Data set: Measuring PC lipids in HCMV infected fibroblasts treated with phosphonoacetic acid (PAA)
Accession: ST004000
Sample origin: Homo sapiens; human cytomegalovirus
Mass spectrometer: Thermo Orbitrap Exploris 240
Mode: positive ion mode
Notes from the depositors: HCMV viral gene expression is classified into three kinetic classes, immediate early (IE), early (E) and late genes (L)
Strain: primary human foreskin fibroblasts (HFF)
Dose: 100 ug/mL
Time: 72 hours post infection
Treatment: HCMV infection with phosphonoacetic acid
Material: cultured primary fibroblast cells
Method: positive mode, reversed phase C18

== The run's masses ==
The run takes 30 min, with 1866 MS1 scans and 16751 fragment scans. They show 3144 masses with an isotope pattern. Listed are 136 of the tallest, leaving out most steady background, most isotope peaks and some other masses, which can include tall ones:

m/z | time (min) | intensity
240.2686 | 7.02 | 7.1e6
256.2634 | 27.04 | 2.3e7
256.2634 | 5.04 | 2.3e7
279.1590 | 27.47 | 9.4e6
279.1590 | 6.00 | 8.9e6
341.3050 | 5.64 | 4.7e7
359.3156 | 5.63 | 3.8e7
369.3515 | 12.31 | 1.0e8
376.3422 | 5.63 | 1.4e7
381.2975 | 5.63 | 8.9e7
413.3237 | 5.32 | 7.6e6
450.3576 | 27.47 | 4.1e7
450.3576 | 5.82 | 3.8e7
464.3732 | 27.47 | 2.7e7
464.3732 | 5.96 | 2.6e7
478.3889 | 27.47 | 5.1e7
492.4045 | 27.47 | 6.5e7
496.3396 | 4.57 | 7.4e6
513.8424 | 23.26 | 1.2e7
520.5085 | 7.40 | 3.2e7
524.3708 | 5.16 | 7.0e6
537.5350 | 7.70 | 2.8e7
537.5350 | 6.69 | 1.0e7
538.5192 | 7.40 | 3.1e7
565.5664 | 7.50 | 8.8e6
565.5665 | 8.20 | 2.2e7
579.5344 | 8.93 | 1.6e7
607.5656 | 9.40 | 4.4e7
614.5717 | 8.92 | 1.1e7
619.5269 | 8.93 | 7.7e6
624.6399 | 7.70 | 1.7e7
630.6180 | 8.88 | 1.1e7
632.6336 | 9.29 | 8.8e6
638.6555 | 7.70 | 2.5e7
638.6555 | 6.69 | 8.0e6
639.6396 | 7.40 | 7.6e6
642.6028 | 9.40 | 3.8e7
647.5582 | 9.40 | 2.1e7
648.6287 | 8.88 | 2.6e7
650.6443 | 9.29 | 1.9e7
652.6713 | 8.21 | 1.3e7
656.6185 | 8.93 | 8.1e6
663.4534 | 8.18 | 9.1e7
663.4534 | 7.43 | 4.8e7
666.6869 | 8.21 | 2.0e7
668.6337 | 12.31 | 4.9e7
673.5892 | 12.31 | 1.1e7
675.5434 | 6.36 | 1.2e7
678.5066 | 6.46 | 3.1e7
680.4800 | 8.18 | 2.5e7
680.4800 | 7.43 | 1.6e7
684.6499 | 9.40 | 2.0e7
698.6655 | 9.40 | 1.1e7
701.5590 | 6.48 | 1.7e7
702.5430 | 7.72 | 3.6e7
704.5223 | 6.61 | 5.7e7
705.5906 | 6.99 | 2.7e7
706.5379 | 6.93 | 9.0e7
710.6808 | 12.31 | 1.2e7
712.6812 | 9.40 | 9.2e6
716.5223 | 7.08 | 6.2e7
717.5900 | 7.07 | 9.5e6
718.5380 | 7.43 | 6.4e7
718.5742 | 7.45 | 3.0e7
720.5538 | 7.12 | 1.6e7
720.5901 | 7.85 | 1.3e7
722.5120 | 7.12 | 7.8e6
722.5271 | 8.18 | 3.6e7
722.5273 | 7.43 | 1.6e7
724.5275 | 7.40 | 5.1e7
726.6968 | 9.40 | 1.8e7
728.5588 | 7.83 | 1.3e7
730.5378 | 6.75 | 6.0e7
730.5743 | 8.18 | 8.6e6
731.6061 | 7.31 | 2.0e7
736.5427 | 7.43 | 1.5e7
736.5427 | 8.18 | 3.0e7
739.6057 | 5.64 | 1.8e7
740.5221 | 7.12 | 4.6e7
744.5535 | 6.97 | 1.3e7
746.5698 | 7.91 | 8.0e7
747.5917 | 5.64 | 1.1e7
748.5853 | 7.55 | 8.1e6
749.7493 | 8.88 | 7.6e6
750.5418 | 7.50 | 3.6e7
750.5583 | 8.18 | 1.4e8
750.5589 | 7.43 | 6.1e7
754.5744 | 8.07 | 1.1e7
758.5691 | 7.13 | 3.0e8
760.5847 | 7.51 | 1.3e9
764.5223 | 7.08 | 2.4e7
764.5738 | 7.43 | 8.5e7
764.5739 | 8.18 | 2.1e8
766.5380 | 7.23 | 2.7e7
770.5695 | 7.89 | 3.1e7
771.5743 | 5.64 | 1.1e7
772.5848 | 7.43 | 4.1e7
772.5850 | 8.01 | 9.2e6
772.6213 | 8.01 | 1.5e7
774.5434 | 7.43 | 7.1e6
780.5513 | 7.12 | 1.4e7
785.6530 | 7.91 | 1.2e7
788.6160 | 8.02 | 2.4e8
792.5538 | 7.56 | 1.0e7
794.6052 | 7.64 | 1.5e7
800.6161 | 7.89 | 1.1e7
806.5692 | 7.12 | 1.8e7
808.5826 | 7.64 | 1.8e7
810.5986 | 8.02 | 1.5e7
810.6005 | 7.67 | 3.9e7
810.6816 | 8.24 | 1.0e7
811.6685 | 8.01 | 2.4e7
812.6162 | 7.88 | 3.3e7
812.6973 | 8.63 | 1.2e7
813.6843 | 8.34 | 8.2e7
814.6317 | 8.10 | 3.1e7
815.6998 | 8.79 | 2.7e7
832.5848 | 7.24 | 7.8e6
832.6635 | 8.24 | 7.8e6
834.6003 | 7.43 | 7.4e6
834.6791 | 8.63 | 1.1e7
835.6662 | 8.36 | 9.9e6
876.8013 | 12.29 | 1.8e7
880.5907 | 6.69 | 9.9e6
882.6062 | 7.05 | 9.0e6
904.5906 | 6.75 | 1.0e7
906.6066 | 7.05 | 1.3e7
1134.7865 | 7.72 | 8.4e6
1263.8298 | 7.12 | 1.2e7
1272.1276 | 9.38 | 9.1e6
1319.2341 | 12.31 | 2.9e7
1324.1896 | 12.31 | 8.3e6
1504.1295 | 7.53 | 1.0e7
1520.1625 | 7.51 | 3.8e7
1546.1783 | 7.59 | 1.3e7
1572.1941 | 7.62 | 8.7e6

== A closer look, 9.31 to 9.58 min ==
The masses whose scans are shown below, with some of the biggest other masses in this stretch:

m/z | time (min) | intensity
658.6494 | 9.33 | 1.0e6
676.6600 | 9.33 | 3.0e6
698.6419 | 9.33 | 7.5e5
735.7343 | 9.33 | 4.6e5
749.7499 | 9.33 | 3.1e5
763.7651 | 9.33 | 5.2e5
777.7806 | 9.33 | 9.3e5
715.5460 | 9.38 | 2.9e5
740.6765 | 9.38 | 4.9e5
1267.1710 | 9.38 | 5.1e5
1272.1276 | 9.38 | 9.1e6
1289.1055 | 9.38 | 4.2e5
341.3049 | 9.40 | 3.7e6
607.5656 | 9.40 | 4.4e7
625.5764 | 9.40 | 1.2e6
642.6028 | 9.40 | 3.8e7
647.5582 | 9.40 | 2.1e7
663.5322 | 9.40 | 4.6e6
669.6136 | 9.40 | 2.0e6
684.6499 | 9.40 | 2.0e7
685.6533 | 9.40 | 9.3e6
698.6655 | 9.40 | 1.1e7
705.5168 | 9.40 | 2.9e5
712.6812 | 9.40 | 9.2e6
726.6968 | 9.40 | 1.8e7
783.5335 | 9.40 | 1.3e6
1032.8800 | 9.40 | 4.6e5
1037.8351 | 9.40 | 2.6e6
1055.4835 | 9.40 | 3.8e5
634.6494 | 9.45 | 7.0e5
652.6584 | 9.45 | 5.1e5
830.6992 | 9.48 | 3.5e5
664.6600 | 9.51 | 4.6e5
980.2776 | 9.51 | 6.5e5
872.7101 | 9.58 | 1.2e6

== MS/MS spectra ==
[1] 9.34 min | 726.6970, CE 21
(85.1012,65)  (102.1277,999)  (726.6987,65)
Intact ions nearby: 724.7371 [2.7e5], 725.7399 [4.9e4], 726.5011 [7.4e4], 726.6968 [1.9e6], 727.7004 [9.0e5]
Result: Ion formula probably C45H92NO5+.
Peak assignments:
m/z 726.6987 precursor
m/z 85.1012 C6H13+

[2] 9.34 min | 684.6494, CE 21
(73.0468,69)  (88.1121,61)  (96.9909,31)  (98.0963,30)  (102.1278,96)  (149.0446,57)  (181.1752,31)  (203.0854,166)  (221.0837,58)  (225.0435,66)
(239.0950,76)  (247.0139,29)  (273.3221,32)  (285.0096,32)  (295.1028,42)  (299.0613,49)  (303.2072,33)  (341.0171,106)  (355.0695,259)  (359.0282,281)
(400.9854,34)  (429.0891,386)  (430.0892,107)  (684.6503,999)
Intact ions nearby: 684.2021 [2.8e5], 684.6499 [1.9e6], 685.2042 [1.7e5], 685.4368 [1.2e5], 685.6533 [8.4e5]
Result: Ion formula probably C42H86NO5+. A better scan would help confirm this.

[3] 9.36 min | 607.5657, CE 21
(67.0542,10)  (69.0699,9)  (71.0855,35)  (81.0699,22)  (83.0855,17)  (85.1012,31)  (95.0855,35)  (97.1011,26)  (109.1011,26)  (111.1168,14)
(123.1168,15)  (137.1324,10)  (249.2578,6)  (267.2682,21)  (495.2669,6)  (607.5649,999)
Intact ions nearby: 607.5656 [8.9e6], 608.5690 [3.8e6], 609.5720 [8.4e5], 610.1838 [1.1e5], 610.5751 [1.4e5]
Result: Composition C39H75O4+; not identified further.
Peak assignments:
m/z 607.5649 precursor
m/z 267.2682 C18H35O+
m/z 249.2578 C18H33+
m/z 137.1324 C10H17+
m/z 123.1168 C9H15+
m/z 111.1168 C8H15+
m/z 109.1011 C8H13+
m/z 97.1011 C7H13+
m/z 95.0855 C7H11+
m/z 85.1012 C6H13+
m/z 83.0855 C6H11+
m/z 81.0699 C6H9+
m/z 71.0855 C5H11+
m/z 69.0699 C5H9+
m/z 67.0542 C5H7+

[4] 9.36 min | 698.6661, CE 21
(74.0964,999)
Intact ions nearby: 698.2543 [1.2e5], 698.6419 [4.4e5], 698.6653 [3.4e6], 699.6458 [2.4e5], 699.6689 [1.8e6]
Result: Ion formula probably C43H88NO5+.

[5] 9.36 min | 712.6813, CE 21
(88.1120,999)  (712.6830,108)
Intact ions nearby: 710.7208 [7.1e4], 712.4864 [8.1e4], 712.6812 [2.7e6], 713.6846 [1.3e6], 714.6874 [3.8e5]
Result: C44H90NO5+; most likely C44H89NO5 as [M+H]+. No structure assigned. A better scan would help confirm this.
Peak assignments:
m/z 712.6830 precursor
m/z 88.1120 C5H14N+

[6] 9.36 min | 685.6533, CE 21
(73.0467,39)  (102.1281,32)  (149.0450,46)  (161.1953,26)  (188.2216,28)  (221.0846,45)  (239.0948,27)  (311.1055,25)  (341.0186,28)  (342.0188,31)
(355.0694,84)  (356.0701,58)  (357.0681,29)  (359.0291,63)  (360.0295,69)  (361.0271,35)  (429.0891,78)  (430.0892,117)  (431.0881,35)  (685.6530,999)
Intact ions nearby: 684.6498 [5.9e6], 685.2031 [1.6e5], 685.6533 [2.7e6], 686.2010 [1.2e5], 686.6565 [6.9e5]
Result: Likely siloxane background ion.

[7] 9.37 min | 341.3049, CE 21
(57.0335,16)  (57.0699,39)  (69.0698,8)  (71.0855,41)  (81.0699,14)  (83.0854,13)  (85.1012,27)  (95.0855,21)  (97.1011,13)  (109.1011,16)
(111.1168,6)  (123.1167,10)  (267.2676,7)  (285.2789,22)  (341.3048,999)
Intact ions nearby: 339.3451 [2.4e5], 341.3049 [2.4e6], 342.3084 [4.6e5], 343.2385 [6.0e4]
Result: Composition C21H41O3+; not identified further.
Peak assignments:
m/z 341.3048 precursor
m/z 285.2789 C18H37O2+ (C3H4O lost)
m/z 267.2676 C18H35O+ (C3H6O2 lost)
m/z 123.1167 C9H15+
m/z 111.1168 C8H15+
m/z 109.1011 C8H13+
m/z 97.1011 C7H13+
m/z 95.0855 C7H11+
m/z 85.1012 C6H13+
m/z 83.0854 C6H11+
m/z 81.0699 C6H9+
m/z 71.0855 C5H11+
m/z 69.0698 C5H9+
m/z 57.0699 C4H9+
m/z 57.0335 C3H5O+

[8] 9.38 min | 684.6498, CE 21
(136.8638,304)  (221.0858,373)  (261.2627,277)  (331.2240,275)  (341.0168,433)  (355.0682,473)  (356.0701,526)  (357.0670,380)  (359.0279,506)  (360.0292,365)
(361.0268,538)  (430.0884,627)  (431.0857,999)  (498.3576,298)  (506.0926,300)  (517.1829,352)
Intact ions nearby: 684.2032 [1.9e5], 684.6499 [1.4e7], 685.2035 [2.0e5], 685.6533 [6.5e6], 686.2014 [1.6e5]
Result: Ion formula probably C42H86NO5+. A better scan would help confirm this. Much of the strong signal is not assigned to this ion.

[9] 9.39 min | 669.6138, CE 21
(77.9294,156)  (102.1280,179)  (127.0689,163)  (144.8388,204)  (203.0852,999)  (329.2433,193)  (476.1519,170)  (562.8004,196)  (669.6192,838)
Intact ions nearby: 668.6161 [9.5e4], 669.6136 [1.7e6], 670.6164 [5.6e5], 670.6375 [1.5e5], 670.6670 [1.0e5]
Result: Formula candidates: C40H81N2O5+, score 0.45.

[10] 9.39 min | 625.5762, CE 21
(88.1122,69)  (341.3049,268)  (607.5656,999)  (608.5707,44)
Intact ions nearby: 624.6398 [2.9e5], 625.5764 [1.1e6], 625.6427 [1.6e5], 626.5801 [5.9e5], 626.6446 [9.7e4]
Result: Ion formula probably C39H77O5+.
Peak assignments:
m/z 607.5656 C39H75O4+ (H2O lost)
m/z 341.3049 C21H41O3+

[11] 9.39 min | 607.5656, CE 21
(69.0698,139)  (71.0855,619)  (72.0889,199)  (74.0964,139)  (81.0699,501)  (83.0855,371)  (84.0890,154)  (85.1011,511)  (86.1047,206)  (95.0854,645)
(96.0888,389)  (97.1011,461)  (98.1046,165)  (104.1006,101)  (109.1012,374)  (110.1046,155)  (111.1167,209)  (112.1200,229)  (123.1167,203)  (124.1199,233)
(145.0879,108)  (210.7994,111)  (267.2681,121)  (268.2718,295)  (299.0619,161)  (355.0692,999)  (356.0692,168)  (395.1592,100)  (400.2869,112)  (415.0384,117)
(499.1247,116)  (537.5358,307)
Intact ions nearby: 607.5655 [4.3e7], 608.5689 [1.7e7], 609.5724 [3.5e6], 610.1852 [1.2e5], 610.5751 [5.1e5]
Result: Composition C39H75O4+; not identified further. A better scan would help confirm this.

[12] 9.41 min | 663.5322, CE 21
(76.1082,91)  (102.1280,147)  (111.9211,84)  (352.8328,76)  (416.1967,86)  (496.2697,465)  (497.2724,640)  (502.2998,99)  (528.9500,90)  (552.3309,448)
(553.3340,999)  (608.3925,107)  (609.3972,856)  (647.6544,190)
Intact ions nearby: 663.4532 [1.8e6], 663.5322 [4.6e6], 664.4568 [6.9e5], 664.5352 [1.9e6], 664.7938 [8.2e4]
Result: Appears at about the same time as scan 10, and the two masses fit one molecule, C39H76O5, as [M+H]+ there and [M+K]+ here. That would make the ion C39H76KO5+.

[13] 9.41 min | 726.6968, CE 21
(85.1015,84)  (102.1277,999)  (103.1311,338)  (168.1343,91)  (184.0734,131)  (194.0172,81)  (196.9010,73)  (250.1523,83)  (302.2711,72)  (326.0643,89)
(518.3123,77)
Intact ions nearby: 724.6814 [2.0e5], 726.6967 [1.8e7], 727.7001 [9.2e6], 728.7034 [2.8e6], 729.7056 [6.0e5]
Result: No confident match or formula.

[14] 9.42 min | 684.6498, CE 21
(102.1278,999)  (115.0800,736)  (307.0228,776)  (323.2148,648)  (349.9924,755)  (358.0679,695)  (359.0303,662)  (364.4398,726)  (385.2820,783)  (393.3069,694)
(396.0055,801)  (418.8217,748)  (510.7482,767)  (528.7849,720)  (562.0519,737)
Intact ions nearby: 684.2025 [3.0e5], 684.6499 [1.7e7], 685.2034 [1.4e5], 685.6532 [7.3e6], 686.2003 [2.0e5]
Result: Ion formula probably C42H86NO5+. Much of the strong signal is not assigned to this ion.

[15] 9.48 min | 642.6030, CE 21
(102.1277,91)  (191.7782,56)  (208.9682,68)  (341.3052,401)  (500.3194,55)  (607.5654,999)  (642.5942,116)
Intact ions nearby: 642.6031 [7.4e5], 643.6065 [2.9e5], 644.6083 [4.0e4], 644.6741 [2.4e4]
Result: Elutes with scan 10, and the two masses fit one molecule, C39H76O5, as [M+H]+ there and [M+NH4]+ here. The fragments point to diacylglycerol: DG 18:0_18:0, C39H76O5, [M+NH4]+.
Peak assignments:
m/z 607.5654 C39H75O4+ (H2O + NH3 lost)
m/z 341.3052 C21H41O3+
m/z 102.1277 C6H16N+

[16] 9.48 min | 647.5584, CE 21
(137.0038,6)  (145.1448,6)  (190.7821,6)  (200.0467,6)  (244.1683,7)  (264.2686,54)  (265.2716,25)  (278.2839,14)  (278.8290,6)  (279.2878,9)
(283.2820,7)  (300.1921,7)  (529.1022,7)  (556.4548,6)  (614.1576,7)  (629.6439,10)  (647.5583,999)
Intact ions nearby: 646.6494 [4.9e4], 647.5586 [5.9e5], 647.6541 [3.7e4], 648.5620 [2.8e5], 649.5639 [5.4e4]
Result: Appears at about the same time as scan 15, and the two masses fit one molecule, C39H76O5, as [M+NH4]+ there and [M+Na]+ here. So this ion is probably C39H76NaO5+.

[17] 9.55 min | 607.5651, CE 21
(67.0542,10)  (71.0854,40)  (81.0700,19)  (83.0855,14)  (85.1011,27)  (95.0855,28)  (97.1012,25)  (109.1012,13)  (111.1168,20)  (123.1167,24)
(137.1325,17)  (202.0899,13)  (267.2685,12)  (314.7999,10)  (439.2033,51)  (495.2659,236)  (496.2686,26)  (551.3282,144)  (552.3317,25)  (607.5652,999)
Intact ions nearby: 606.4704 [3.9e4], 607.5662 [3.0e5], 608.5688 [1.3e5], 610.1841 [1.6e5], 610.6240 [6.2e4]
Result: Comes out with scan 15, whose fragments include this mass, so it may be a piece formed before the scan. From this scan alone: Composition C39H75O4+; not identified further. A better scan would help confirm this.

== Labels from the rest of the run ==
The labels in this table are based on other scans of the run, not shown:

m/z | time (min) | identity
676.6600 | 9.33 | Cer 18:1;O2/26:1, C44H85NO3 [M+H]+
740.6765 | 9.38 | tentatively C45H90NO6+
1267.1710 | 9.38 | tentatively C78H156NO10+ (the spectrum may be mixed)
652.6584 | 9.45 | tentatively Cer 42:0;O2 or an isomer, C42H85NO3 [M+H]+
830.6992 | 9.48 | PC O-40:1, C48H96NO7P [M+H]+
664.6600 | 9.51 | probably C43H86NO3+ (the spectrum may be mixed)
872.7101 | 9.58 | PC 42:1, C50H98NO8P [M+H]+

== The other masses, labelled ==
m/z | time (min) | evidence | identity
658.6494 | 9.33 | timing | probably [M+H-H2O]+ of the molecule that gives 676.6600 (Cer 18:1;O2/26:1)
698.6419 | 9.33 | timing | probably [M+Na]+ of the molecule that gives 676.6600 (Cer 18:1;O2/26:1)
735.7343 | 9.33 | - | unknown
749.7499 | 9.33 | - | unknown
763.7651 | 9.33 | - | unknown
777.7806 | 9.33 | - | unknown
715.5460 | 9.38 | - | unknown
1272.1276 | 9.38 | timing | probably [2M+Na]+ of the molecule that gives 642.6028 (DG 18:0_18:0)
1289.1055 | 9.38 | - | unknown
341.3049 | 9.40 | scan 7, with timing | C21H41O3+, probably an in-source fragment of the molecule that gives 642.6028 (DG 18:0_18:0)
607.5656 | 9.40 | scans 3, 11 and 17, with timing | C39H75O4+, probably an in-source fragment of the molecule that gives 642.6028 (DG 18:0_18:0)
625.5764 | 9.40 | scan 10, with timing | probably [M+H]+ of the molecule that gives 642.6028 (DG 18:0_18:0)
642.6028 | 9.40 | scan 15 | DG 18:0_18:0, C39H76O5 [M+NH4]+
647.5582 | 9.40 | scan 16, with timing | probably [M+Na]+ of the molecule that gives 642.6028 (DG 18:0_18:0)
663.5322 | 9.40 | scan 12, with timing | probably [M+K]+ of the molecule that gives 642.6028 (DG 18:0_18:0)
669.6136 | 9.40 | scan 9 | unknown
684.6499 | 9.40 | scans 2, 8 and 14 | tentatively C42H86NO5+
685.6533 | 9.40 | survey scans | probably an isotope peak of 684.6499
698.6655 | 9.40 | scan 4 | tentatively C43H88NO5+
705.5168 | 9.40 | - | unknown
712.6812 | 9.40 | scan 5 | probably C44H89NO5 [M+H]+
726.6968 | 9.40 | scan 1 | tentatively C45H92NO5+
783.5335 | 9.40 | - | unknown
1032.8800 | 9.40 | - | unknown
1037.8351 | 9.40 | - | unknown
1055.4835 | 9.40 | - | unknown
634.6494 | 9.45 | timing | probably [M+H-H2O]+ of the molecule that gives 652.6584 (tentatively Cer 42:0;O2 or an isomer)
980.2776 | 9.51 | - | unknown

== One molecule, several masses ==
- At 9.33 min, 3 masses probably come from one molecule, Cer 18:1;O2/26:1 (C44H85NO3): 676.6600 [M+H]+, 698.6419 [M+Na]+ and 658.6494 [M+H-H2O]+.
- At 9.40 min, 7 masses probably come from one molecule, DG 18:0_18:0 (C39H76O5): 642.6028 [M+NH4]+, 625.5764 [M+H]+, 647.5582 [M+Na]+, 663.5322 [M+K]+, 1272.1276 [2M+Na]+, 341.3049 fragment and 607.5656 fragment.
- At 9.45 min, 2 masses probably come from one molecule, tentatively Cer 42:0;O2 or an isomer (C42H85NO3): 652.6584 [M+H]+ and 634.6494 [M+H-H2O]+.